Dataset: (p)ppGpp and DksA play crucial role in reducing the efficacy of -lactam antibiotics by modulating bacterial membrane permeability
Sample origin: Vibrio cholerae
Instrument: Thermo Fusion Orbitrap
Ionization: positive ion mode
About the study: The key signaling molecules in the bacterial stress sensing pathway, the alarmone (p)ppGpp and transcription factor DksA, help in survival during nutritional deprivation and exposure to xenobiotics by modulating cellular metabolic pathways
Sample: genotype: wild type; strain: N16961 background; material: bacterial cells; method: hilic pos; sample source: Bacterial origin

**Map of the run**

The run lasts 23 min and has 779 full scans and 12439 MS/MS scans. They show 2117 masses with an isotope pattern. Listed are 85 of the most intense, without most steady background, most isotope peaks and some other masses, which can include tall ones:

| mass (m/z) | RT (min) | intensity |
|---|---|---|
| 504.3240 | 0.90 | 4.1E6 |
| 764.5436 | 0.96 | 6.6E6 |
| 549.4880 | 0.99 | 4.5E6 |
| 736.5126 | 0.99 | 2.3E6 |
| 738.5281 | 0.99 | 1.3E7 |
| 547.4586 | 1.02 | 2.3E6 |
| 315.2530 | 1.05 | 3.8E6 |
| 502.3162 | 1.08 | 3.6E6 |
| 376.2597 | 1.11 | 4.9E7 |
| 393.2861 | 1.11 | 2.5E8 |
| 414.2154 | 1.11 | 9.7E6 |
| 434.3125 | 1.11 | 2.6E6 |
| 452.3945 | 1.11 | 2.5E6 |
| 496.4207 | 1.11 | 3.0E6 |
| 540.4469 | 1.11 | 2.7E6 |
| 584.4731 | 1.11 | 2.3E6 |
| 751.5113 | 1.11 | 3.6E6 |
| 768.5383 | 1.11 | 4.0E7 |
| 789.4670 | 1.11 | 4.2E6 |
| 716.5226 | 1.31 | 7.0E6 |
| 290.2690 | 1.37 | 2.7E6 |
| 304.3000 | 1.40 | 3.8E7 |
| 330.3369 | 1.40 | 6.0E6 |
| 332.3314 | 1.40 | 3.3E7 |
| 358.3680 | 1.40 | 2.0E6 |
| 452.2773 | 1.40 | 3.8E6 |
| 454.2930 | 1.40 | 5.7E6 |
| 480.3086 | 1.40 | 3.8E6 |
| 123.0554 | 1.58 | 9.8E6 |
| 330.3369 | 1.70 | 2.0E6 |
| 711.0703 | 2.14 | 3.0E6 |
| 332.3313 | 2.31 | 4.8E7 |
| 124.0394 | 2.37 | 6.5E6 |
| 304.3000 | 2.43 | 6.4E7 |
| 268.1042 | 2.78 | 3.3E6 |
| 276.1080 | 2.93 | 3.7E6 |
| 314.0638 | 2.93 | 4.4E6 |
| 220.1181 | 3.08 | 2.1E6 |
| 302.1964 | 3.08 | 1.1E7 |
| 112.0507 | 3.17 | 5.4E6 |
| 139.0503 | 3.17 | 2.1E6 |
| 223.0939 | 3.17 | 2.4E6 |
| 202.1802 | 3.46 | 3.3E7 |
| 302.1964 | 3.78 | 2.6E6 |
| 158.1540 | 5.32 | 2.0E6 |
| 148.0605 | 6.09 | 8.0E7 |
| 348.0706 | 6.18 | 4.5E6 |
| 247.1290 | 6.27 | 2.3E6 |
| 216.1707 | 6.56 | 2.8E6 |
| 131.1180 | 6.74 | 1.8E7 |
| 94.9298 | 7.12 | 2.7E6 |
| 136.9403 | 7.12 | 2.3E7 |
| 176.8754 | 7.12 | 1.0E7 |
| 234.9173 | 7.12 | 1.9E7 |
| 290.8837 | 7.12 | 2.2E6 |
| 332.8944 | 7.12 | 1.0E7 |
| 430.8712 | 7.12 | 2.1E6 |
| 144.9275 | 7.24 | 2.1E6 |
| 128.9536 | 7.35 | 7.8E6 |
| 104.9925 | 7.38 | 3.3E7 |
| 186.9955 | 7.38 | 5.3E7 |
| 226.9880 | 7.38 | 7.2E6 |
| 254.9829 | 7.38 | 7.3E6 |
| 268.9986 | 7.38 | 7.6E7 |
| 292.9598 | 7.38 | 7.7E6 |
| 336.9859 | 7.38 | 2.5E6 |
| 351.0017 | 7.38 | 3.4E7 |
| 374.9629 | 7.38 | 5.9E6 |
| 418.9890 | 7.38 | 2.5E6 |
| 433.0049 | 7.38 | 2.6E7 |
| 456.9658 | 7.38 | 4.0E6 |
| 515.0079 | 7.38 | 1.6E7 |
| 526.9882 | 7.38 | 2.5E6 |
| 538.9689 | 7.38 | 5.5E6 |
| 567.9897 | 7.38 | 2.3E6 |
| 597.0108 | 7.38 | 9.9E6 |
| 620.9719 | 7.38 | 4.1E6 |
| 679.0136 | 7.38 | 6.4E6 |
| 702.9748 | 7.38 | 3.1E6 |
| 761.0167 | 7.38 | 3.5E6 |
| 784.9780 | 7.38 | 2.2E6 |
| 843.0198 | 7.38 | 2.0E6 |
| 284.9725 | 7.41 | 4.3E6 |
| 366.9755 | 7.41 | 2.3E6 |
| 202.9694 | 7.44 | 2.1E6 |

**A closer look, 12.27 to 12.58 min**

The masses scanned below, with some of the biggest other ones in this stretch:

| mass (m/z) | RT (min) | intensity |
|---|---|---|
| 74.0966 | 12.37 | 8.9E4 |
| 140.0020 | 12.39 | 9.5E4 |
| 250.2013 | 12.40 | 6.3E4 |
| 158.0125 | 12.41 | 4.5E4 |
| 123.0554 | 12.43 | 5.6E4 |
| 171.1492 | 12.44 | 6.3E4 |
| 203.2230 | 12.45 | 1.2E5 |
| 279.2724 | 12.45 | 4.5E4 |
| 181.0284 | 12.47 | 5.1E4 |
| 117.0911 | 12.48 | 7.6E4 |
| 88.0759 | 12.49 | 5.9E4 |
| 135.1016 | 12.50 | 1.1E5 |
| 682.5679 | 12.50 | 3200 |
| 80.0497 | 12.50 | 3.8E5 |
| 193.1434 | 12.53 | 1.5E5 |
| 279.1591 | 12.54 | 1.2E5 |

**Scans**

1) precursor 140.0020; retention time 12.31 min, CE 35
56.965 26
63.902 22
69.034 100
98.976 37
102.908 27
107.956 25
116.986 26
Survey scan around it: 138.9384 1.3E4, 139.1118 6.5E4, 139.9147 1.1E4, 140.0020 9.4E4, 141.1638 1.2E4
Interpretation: Likely inorganic or metal-containing ion. (p = 0.65)

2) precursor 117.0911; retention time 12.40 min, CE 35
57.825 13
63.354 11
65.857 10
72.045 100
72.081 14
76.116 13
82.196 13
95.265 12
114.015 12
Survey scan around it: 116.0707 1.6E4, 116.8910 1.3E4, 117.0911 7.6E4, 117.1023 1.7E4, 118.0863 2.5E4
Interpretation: C6H13O2+; most likely C6H12O2 as [M+H]+. No structure assigned. Some main peaks are unassigned, so the spectrum may be mixed.

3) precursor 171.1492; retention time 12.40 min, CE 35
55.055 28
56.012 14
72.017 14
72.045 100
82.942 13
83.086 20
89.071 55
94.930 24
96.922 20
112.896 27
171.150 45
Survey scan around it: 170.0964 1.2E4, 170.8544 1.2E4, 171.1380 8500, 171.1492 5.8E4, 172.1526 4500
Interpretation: Tentatively 3-Cyclohexyl-1,1-dimethylurea, CN(C)C(=O)NC1CCCCC1 (C9H18N2O, [M+H]+). (p = 0.60).
Peak assignments:
- 55.055 C4H7+ (loss of C5H12N2O)
- 72.045 C3H6NO+ (loss of C6H13N)
- 83.086 C6H11+ (loss of C3H8N2O)
- 89.071 C3H9N2O+ (loss of C6H10)
- 171.150 C9H19N2O+ precursor
Ranked candidates for C9H18N2O [M+H]+:
- 3-Cyclohexyl-1,1-dimethylurea, CN(C)C(=O)NC1CCCCC1: 60%
- N,N,4,4,6-pentamethyl-5,6-dihydro-1,3-oxazin-2-amine, CC1CC(C)(C)N=C(N(C)C)O1: 5%
- other: 35%

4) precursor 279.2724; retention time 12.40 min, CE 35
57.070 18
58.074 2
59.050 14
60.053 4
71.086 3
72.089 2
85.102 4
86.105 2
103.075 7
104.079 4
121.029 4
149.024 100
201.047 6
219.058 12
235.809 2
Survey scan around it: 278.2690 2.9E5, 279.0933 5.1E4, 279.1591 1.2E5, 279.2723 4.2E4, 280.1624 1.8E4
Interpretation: Composition C15H36NO3+; not identified further. The selected precursor is its M+1 isotope peak. The spectrum may be mixed.

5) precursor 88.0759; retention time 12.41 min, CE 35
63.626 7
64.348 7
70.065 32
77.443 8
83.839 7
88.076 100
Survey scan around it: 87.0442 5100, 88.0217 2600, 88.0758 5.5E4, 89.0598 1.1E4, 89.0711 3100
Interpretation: C4H10NO+; most likely C4H9NO as [M+H]+. No structure assigned. This scan alone may not settle the call. (p = 0.91).
Peak assignments:
- 70.065 C4H8N+ (loss of H2O)
- 88.076 C4H10NO+ precursor

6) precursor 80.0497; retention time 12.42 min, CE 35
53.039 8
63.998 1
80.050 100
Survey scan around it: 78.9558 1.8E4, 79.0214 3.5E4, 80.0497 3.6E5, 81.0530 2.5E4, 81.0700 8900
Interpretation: Composition C5H6N+; not identified further. Possibly formed in the source. (p = 0.98).
Peak assignments:
- 53.039 C4H5+ (loss of HCN)
- 80.050 C5H6N+ precursor

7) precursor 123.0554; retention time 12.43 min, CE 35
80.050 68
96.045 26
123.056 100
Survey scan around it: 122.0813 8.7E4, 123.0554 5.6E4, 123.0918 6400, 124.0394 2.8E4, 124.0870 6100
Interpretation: Tentatively Nicotinamide, NC(=O)c1cccnc1 or a related isomer (C6H6N2O, [M+H]+). (p = 0.57). Likely class: Pyridines and derivatives.
Peak assignments:
- 80.050 C5H6N+ (loss of HNCO)
- 96.045 C5H6NO+ (loss of HCN)
- 123.056 C6H7N2O+ precursor
Ranked candidates for C6H6N2O [M+H]+:
- Nicotinamide, NC(=O)c1cccnc1: 44%
- Isonicotinamide, NC(=O)c1ccncc1: 8%
- other: 48%

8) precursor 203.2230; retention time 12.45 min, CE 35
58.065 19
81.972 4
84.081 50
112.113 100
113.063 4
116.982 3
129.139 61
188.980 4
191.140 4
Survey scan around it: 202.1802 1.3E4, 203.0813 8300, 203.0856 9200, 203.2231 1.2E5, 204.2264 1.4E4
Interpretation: Best structure, with high confidence: Spermine, NCCCNCCCCNCCCN (C10H26N4, [M+H]+). (p = 0.92). Likely class: Organonitrogen compounds.
Peak assignments:
- 58.065 C3H8N+ (loss of C7H19N3)
- 84.081 C5H10N+
- 129.139 C7H17N2+ (loss of C3H10N2)
Ranked candidates for C10H26N4 [M+H]+:
- Spermine, NCCCNCCCCNCCCN: 92%
- other: 8%

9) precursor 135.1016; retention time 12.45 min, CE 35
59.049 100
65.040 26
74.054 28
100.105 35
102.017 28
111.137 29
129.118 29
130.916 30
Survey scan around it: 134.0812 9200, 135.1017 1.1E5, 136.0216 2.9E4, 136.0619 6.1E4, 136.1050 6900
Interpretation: C6H15O3+; most likely C6H14O3 as [M+H]+. No structure assigned. Some main peaks are unassigned, so the spectrum may be mixed.

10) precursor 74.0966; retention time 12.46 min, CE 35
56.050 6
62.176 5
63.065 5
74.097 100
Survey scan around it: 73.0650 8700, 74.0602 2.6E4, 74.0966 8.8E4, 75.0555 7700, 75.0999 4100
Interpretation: Composition C4H12N+; not identified further. This scan alone may not settle the call.

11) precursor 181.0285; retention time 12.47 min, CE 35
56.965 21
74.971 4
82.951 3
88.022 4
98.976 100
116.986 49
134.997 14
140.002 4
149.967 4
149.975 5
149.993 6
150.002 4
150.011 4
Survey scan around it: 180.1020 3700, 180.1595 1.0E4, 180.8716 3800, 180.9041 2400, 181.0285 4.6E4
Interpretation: Likely inorganic or metal-containing ion. (p = 0.80)

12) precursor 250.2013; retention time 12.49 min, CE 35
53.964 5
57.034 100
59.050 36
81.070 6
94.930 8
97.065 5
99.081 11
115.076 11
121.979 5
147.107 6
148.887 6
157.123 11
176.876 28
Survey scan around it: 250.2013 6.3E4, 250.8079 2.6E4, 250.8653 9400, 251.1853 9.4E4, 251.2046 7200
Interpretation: Ion formula probably C12H28NO4+. (p = 0.67).
Peak assignments:
- 57.034 C3H5O+
- 59.050 C3H7O+ (loss of C9H21NO3)
- 81.070 C6H9+
- 97.065 C6H9O+
- 99.081 C6H11O+
- 115.076 C6H11O2+
- 157.123 C9H17O2+
Ranked candidates for C12H24O4 [M+NH4]+:
- C=CCOCC(C)OCC(C)OCC(C)O: 31%
- 2-[2-(2-prop-2-enoxypropoxy)propoxy]propan-1-ol, C=CCOC(C)COC(C)COC(C)CO: 5%
- other: 64%

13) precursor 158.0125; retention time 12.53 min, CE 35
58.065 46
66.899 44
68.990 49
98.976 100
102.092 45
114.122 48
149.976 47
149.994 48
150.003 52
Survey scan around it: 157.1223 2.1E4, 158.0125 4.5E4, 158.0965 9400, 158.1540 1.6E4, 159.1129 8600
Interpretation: Likely inorganic or metal-containing ion. This scan alone may not settle the call. (p = 0.78)

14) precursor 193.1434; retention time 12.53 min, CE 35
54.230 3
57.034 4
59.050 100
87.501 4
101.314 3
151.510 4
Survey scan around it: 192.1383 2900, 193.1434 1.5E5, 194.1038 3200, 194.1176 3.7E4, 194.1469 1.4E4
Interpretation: C9H21O4+; most likely C9H20O4 as [M+H]+. No structure assigned. (p = 0.97).
Peak assignments:
- 59.050 C3H7O+ (loss of C6H14O3)
Ranked candidates for C9H20O4 [M+H]+:
- 2-[2-(2-hydroxypropoxy)propoxy]propan-1-ol, CC(O)COC(C)COC(C)CO: 19%
- 1-[2-(2-hydroxypropoxy)propoxy]propan-2-ol, CC(O)COCC(C)OCC(C)O: 10%
- 3-[3-(3-hydroxypropoxy)propoxy]propan-1-ol, OCCCOCCCOCCCO: 7%
- other: 64%

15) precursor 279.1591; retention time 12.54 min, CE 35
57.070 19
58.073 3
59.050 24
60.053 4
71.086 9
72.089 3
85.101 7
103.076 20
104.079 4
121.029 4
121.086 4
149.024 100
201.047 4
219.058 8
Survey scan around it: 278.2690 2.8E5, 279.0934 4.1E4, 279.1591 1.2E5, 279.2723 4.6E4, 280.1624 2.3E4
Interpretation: C16H23O4+; most likely C16H22O4 as [M+H]+. No structure assigned. (p = 0.81). Likely class: Benzene and substituted derivatives.
Peak assignments:
- 57.070 C4H9+
- 59.050 C3H7O+
- 71.086 C5H11+
- 85.101 C6H13+ (loss of C10H10O4)
- 103.076 C5H11O2+ (loss of C11H12O2)
- 121.086 C5H13O3+ (loss of C11H10O)
- 149.024 C8H5O3+ (loss of C8H18O)

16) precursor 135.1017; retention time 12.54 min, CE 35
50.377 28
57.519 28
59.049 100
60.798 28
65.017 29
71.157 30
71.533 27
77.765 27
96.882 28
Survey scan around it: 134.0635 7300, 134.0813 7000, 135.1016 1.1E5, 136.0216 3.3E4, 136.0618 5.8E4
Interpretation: C6H15O3+; most likely C6H14O3 as [M+H]+. No structure assigned. Some main peaks are unassigned, so the spectrum may be mixed.

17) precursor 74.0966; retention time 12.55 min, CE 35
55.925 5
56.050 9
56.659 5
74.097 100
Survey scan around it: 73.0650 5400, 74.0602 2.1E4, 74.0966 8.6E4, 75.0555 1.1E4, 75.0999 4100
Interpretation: Composition C4H12N+; not identified further. This scan alone may not settle the call.

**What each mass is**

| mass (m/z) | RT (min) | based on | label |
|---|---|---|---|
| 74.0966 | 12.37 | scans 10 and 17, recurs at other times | probably C4H12N+ (perhaps background, or a peak's tail) |
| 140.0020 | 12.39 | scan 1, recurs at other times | probably an inorganic or metal-containing ion (perhaps background, or a peak's tail) |
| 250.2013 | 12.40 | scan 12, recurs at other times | tentatively C12H28NO4+ (perhaps background, or a peak's tail) |
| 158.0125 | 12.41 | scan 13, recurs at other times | probably an inorganic or metal-containing ion (perhaps background, or a peak's tail) |
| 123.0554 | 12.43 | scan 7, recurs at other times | tentatively Nicotinamide or an isomer, C6H6N2O [M+H]+ (perhaps background, or a peak's tail) |
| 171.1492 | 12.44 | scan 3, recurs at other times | tentatively 3-Cyclohexyl-1,1-dimethylurea, C9H18N2O [M+H]+ (perhaps background, or a peak's tail) |
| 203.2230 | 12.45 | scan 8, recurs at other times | Spermine, C10H26N4 [M+H]+ (perhaps background, or a peak's tail) |
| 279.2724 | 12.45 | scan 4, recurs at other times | perhaps an isotope peak of C15H36NO3+ (perhaps background, or a peak's tail) |
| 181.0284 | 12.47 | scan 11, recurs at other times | probably an inorganic or metal-containing ion (perhaps background, or a peak's tail) |
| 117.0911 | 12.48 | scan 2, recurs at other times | probably C6H12O2 [M+H]+ (the spectrum may be mixed) (perhaps background, or a peak's tail) |
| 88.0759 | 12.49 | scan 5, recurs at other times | probably C4H9NO [M+H]+ (perhaps background, or a peak's tail) |
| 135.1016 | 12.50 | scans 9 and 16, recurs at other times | probably C6H14O3 [M+H]+ (the spectrum may be mixed) (perhaps background, or a peak's tail) |
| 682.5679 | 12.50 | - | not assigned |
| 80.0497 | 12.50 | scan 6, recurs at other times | C5H6N+ (perhaps background, or a peak's tail) |
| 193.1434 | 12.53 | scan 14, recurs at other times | probably C9H20O4 [M+H]+ (perhaps background, or a peak's tail) |
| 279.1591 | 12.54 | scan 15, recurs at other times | probably C16H22O4 [M+H]+ (perhaps background, or a peak's tail) |